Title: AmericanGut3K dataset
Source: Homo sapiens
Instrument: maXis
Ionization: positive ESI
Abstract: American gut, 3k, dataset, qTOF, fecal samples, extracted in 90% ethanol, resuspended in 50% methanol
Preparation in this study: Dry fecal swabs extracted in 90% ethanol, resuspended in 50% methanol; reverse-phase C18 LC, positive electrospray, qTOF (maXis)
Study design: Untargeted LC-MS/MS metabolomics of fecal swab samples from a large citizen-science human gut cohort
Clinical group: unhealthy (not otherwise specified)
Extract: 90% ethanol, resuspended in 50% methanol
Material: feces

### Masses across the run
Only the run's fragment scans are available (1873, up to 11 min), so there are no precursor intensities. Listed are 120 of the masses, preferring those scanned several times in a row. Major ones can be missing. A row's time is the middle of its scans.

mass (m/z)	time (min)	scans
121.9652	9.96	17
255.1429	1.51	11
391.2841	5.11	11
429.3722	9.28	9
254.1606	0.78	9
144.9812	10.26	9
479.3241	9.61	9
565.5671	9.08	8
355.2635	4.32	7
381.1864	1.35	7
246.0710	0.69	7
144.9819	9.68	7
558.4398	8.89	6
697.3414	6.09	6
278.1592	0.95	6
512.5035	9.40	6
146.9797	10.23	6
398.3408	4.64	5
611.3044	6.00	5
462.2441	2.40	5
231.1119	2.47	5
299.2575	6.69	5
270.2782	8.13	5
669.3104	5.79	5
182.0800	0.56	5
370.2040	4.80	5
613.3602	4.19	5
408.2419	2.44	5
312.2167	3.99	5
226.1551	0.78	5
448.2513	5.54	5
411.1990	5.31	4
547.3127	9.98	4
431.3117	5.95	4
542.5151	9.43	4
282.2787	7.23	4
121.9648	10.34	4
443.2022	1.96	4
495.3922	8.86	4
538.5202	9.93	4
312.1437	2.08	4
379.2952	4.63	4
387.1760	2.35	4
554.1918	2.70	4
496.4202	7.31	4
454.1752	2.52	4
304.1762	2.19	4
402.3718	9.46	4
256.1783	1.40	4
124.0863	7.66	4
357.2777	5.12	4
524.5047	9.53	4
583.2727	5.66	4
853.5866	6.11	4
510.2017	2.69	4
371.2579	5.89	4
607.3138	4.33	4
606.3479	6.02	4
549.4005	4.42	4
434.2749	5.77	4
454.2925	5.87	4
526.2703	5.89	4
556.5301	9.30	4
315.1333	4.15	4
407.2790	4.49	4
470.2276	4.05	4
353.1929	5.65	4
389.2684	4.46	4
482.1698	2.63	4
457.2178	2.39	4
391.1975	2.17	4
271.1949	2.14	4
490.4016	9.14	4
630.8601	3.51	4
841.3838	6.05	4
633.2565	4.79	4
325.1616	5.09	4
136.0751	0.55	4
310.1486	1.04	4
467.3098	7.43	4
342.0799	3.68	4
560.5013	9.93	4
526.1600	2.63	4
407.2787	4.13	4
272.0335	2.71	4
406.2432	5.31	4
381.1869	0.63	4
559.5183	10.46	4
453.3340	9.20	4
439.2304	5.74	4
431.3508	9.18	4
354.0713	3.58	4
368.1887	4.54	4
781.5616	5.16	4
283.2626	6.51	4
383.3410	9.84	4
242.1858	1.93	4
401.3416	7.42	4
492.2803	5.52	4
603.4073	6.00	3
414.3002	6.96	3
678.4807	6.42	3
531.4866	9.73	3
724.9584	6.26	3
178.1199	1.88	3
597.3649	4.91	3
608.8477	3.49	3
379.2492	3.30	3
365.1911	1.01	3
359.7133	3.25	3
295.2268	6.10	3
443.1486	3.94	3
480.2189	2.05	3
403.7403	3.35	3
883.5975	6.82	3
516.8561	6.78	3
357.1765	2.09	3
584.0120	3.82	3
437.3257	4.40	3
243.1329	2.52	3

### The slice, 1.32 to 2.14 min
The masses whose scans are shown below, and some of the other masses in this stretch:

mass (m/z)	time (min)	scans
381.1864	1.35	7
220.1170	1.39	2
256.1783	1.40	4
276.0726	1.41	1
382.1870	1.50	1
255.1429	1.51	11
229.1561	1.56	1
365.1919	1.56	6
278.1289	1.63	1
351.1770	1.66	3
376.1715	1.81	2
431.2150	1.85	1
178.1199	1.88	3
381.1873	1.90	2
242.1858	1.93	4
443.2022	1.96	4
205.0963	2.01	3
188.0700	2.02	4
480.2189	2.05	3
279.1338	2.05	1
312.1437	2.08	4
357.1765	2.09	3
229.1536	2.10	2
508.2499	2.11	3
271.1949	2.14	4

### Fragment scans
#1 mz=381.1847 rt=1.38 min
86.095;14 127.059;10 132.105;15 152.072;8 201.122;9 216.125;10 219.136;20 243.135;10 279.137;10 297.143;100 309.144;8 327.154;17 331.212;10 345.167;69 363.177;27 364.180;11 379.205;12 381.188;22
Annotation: Neutral losses: 3 H2O to 327.154. Fragments with one fitting formula: 86.095 C5H12N+. Formula: undetermined. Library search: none.

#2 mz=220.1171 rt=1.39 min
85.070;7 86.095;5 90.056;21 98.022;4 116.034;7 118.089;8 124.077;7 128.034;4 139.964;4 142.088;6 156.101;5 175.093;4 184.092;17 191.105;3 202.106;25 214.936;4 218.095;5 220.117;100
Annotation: Neutral losses: H2O to 202.106, CH2O2 + H2O to 156.101. The ion is C9H18NO5+. A better scan would help confirm this.

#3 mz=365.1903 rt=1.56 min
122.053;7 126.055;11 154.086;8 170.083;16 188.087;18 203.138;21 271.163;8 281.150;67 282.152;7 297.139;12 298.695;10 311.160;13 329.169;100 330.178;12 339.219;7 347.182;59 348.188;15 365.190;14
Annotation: Neutral losses: 2 H2O to 329.169, 3 H2O to 311.160, C6H10O5 to 203.138. Tentative composition C15H29N2O8+. A better scan would help confirm this. Confidence 0.73.

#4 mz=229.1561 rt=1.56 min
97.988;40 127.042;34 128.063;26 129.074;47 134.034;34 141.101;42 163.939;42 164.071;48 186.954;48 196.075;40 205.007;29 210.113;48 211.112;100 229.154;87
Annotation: The ion is C11H21N2O3+. A better scan would help confirm this. Much of the strong signal is not assigned to this ion.

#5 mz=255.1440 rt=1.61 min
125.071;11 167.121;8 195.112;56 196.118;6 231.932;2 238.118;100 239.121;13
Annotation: Neutral losses: NH3 to 238.118. Likely formula C11H18N4O3 ([M+H]+, ion C11H19N4O3+). Confidence 0.78.
Possible structures for C11H18N4O3 [M+H]+ (probability):
- NC(=O)NCCCC1NC(=O)C2CCCN2C1=O (in silico), p=22%
- none of these, p=78%

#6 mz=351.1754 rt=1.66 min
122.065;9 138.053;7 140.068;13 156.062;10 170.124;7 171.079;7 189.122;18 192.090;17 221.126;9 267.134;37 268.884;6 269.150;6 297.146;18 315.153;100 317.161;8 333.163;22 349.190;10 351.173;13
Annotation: Neutral losses: H2O to 333.163, 2 H2O to 315.153, C6H10O5 to 189.122. Formula: undetermined. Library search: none.

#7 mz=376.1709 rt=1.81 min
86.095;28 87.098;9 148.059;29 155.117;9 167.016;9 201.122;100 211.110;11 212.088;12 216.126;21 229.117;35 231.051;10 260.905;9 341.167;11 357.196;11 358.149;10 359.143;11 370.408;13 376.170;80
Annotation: Neutral losses: NH3 to 359.143. Tentative composition C15H26N3O8+. Confidence 0.53.
Possible structures for C15H25N3O8 [M+H]+ (probability):
- Asp-Ile-Glu, CCC(C)C(NC(=O)C(N)CC(=O)O)C(=O)NC(CCC(=O)O)C(=O)O, p=15%
- Val-Glu-Glu, CC(C)C(N)C(=O)NC(CCC(=O)O)C(=O)NC(CCC(=O)O)C(=O)O, p=5%
- Asp-Leu-Glu, CC(C)CC(NC(=O)C(N)CC(=O)O)C(=O)NC(CCC(=O)O)C(=O)O, p=3%
- CCC(C)C(NC(=O)C(N)CC(=O)O)C(=O)NC(CC(=O)O)C(=O)OC (in silico), p=3%
- none of these, p=74%

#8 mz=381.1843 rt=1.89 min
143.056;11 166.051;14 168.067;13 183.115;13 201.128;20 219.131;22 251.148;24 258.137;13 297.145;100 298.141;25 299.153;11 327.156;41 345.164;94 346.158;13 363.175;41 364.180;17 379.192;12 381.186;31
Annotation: Neutral losses: H2O to 363.175, 2 H2O to 345.164, C6H10O5 to 219.131. Likely formula C15H28N2O9 ([M+H]+, ion C15H29N2O9+). Confidence 0.88. Class: Carboxylic acids and derivatives. A better scan would help confirm this.

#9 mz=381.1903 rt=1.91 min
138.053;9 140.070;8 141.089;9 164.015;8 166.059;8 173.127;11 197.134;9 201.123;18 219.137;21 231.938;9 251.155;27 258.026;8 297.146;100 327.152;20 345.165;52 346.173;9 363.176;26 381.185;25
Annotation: Neutral losses: C6H10O5 to 219.137. Likely formula C20H28O7 ([M+H]+, ion C20H29O7+). Confidence 0.73.
Possible structures for C20H28O7 [M+H]+ (probability):
- CC1(C)CCC(O)C23COC(O)(C(O)C12)C12C(=O)C4(CO4)C(CCC31)C2O, p=7%
- Cinncassiol C1, CC(CO)C1=CC(=O)C2(C)CC3(O)OC4(C(=O)C13C)C(O)C(C)CCC24O, p=3%
- none of these, p=90%

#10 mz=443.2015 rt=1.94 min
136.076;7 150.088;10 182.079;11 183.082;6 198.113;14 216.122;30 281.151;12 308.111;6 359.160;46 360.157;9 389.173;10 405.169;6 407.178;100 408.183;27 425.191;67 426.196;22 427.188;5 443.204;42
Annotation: Neutral losses: H2O to 425.191, 2 H2O to 407.178. Likely formula C20H30N2O9 ([M+H]+, ion C20H31N2O9+). Confidence 0.77.
Possible structures for C20H30N2O9 [M+H]+ (probability):
- CC(C)C(NCC1(O)OCC(O)C(O)C1O)C(=O)NC(Cc1ccc(O)cc1)C(=O)O, p=17%
- CC(C)C(NCC(=O)C(O)C(O)C(O)CO)C(=O)NC(Cc1ccc(O)cc1)C(=O)O (in silico), p=8%
- none of these, p=75%

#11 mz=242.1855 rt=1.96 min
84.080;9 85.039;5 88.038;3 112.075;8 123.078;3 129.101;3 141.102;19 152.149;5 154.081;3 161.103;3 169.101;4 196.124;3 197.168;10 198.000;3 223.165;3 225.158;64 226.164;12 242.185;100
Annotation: Neutral losses: NH3 to 225.158. Likely formula C12H23N3O2 ([M+H]+, ion C12H24N3O2+). Confidence 0.71.
Possible structures for C12H23N3O2 [M+H]+ (probability):
- 3-(4-aminobutyl)-6-(2-methylpropyl)piperazine-2,5-dione, CC(C)CC1NC(=O)C(CCCCN)NC1=O, p=40%
- 3-(4-aminobutyl)-6-[(2S)-butan-2-yl]piperazine-2,5-dione, CCC(C)C1NC(=O)C(CCCCN)NC1=O (in silico), p=10%
- none of these, p=50%

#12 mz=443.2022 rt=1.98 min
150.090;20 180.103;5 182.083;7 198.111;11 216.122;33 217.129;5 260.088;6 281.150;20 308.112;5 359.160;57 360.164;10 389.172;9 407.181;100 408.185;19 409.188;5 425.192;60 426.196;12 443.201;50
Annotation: Neutral losses: H2O to 425.192, 2 H2O to 407.181, C6H10O5 to 281.150. Likely formula C20H30N2O9 ([M+H]+, ion C20H31N2O9+). Confidence 0.78.
Possible structures for C20H30N2O9 [M+H]+ (probability):
- CC(C)C(NCC1(O)OCC(O)C(O)C1O)C(=O)NC(Cc1ccc(O)cc1)C(=O)O, p=17%
- CC(C)C(NCC(=O)C(O)C(O)C(O)CO)C(=O)NC(Cc1ccc(O)cc1)C(=O)O (in silico), p=8%
- none of these, p=75%

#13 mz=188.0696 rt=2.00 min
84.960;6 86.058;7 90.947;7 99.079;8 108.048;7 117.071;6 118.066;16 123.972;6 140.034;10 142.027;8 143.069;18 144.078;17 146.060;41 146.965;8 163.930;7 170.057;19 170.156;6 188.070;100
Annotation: Neutral losses: CO2 to 144.078, C2H6O to 142.027. The ion is C11H10NO2+.

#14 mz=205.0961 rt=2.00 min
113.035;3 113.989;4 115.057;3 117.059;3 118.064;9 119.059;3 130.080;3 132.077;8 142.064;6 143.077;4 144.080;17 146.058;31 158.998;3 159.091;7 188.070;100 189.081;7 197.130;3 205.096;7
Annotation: C11H12N2O2, seen as [M+H]+. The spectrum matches Tryptophan, NC(Cc1c[nH]c2ccccc12)C(=O)O (MSI level 2). Alternative with the same formula: O=C(O)CNCc1c[nH]c2ccccc12.

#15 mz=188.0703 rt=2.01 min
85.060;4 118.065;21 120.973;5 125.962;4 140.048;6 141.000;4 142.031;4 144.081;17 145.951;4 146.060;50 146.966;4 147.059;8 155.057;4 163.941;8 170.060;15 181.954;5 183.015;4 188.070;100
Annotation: Elutes with scan 14, and together they fit one molecule, C11H12N2O2, as [M+H]+ there and [M+H-NH3]+ here. So this ion is probably C11H10NO2+.

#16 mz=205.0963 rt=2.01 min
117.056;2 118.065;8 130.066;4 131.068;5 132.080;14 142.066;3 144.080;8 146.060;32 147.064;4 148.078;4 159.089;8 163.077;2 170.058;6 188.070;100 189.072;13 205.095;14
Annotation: [M+H]+ of Tryptophan (C11H12N2O2); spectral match. NC(Cc1c[nH]c2ccccc12)C(=O)O The isomer O=C(O)CNCc1c[nH]c2ccccc12 fits about as well.

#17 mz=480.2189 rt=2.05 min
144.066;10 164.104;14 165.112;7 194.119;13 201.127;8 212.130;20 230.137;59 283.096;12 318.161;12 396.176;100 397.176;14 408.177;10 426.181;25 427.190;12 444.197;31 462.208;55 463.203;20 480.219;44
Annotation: Neutral losses: H2O to 462.208, 2 H2O to 444.197. Likely formula C19H33N3O11 ([M+H]+, ion C19H34N3O11+). Confidence 0.77.
Possible structures for C19H33N3O11 [M+H]+ (probability):
- CC(C)CC(NCC(=O)C(O)C(O)C(O)CO)C(=O)NC(CC(=O)O)C(=O)NC(C)C(=O)O (in silico), p=12%
- none of these, p=88%

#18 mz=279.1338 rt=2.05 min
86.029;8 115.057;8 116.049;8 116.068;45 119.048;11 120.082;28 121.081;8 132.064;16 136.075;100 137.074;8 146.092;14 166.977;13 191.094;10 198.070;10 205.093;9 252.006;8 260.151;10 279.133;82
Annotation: [M+H]+ of C14H18N2O4; probably tyrosyl-proline, NC(Cc1ccc(O)cc1)C(=O)N1CCCC1C(=O)O or a near isomer. Confidence 0.74. Class: Carboxylic acids and derivatives.
Possible structures for C14H18N2O4 [M+H]+ (probability):
- tyrosyl-proline, NC(Cc1ccc(O)cc1)C(=O)N1CCCC1C(=O)O, p=34%
- none of these, p=66%

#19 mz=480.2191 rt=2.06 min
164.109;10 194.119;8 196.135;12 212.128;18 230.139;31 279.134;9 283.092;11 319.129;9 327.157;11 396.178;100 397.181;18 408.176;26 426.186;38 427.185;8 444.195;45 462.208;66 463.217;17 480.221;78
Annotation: Neutral losses: H2O to 462.208, 2 H2O to 444.195, 3 H2O to 426.186. Formula: undetermined. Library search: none.

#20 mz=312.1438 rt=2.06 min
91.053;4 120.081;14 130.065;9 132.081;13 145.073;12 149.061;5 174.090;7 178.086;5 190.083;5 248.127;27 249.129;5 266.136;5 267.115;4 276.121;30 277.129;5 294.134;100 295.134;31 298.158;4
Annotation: Likely formula C15H21NO6 ([M+H]+, ion C15H22NO6+). Confidence 0.97.
Possible structures for C15H21NO6 [M+H]+ (probability):
- CC1OC(O)(CNC(Cc2ccccc2)C(=O)O)C(O)C1O (in silico), p=14%
- CC1OC(O)C(NC(Cc2ccccc2)C(=O)O)C(O)C1O (in silico), p=3%
- none of these, p=83%

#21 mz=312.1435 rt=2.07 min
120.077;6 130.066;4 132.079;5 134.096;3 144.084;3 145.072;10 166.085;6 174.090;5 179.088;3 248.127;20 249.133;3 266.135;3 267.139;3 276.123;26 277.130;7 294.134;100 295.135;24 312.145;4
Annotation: Likely formula C15H21NO6 ([M+H]+, ion C15H22NO6+). Confidence 0.98.
Possible structures for C15H21NO6 [M+H]+ (probability):
- CC1OC(O)(CNC(Cc2ccccc2)C(=O)O)C(O)C1O (in silico), p=14%
- CC1OC(O)C(NC(Cc2ccccc2)C(=O)O)C(O)C1O (in silico), p=3%
- none of these, p=83%

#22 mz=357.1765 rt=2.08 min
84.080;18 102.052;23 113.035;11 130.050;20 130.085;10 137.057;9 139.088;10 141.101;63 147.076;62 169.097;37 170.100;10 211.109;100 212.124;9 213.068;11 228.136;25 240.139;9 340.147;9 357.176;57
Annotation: Likely formula C15H24N4O6 ([M+H]+, ion C15H25N4O6+). Confidence 0.92. Class: Carboxylic acids and derivatives. A better scan would help confirm this.
Possible structures for C15H24N4O6 [M+H]+ (probability):
- CC(C)CC1NC(=O)C(CC(=O)NC(CCC(N)=O)C(=O)O)NC1=O (in silico), p=11%
- none of these, p=89%

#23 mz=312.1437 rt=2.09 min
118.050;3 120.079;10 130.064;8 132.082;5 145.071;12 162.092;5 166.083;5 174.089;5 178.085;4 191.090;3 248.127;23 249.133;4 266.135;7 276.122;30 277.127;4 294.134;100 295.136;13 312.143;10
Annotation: Likely formula C15H21NO6 ([M+H]+, ion C15H22NO6+). Confidence 0.98.
Possible structures for C15H21NO6 [M+H]+ (probability):
- CC1OC(O)(CNC(Cc2ccccc2)C(=O)O)C(O)C1O (in silico), p=14%
- CC1OC(O)C(NC(Cc2ccccc2)C(=O)O)C(O)C1O (in silico), p=3%
- none of these, p=83%

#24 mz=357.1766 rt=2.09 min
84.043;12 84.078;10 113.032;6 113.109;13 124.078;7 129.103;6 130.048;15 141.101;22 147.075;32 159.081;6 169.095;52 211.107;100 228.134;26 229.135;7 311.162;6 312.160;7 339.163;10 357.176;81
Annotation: Likely formula C15H24N4O6 ([M+H]+, ion C15H25N4O6+). Confidence 0.93. Class: Carboxylic acids and derivatives.
Possible structures for C15H24N4O6 [M+H]+ (probability):
- CC(C)CC1NC(=O)C(CC(=O)NC(CCC(N)=O)C(=O)O)NC1=O (in silico), p=12%
- none of these, p=88%

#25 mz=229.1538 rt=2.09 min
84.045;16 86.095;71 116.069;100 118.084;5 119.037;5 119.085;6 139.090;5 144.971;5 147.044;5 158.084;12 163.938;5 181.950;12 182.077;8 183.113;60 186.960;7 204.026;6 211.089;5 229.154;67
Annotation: Likely formula C11H20N2O3 ([M+H]+, ion C11H21N2O3+). Confidence 0.93. Class: Carboxylic acids and derivatives.
Possible structures for C11H20N2O3 [M+H]+ (probability):
- H-Ile-Pro-OH, CCC(C)C(N)C(=O)N1CCCC1C(=O)O, p=19%
- Leucylproline, CC(C)CC(N)C(=O)N1CCCC1C(=O)O, p=10%
- none of these, p=71%

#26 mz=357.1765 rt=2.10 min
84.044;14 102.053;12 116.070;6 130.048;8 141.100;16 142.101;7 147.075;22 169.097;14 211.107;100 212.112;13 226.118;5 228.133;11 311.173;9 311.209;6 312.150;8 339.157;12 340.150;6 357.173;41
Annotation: Likely formula C15H24N4O6 ([M+H]+, ion C15H25N4O6+). Confidence 0.93. Class: Carboxylic acids and derivatives.
Possible structures for C15H24N4O6 [M+H]+ (probability):
- CC(C)CC1NC(=O)C(CC(=O)NC(CCC(N)=O)C(=O)O)NC1=O (in silico), p=12%
- none of these, p=88%

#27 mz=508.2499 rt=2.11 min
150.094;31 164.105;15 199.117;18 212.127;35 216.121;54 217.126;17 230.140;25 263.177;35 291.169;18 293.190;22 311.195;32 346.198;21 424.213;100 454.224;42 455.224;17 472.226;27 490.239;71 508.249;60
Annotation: Neutral losses: H2O to 490.239, 2 H2O to 472.226, C6H10O5 to 346.198. Formula: undetermined. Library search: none.

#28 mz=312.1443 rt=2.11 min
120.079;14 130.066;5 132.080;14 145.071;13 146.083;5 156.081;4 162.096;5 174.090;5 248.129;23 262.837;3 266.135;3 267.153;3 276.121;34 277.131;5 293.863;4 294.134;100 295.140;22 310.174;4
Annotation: Likely formula C15H21NO6 ([M+H]+, ion C15H22NO6+). Confidence 0.96.
Possible structures for C15H21NO6 [M+H]+ (probability):
- CC1OC(O)(CNC(Cc2ccccc2)C(=O)O)C(O)C1O (in silico), p=14%
- CC1OC(O)C(NC(Cc2ccccc2)C(=O)O)C(O)C1O (in silico), p=3%
- none of these, p=83%

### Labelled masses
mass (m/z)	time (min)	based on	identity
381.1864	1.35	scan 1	unknown
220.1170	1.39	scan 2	probably C9H18NO5+
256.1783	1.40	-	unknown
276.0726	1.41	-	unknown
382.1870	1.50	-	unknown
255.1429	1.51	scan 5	probably C11H18N4O3 [M+H]+
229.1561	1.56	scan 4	probably C11H21N2O3+ (the spectrum may be mixed)
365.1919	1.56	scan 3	tentatively C15H29N2O8+
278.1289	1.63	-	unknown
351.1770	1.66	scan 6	unknown
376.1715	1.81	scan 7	tentatively C15H26N3O8+
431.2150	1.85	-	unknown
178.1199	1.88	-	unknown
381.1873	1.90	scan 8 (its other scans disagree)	probably C15H28N2O9 [M+H]+
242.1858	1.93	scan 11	probably C12H23N3O2 [M+H]+
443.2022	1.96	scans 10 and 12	probably C20H30N2O9 [M+H]+
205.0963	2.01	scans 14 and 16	putatively Tryptophan or an isomer, C11H12N2O2 [M+H]+
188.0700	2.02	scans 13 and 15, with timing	probably [M+H-NH3]+ of the molecule that gives 205.0963 (putatively Tryptophan or an isomer)
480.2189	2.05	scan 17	probably C19H33N3O11 [M+H]+
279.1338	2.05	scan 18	likely tyrosyl-proline or an isomer, C14H18N2O4 [M+H]+
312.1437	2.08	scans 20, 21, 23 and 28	probably C15H21NO6 [M+H]+
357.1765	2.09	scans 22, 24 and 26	probably C15H24N4O6 [M+H]+
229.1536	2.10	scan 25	probably C11H20N2O3 [M+H]+
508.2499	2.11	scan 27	unknown
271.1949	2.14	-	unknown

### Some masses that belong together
- At 2.01 min, 2 masses probably come from one molecule, putatively Tryptophan or an isomer (C11H12N2O2): 205.0963 [M+H]+ and 188.0700 [M+H-NH3]+.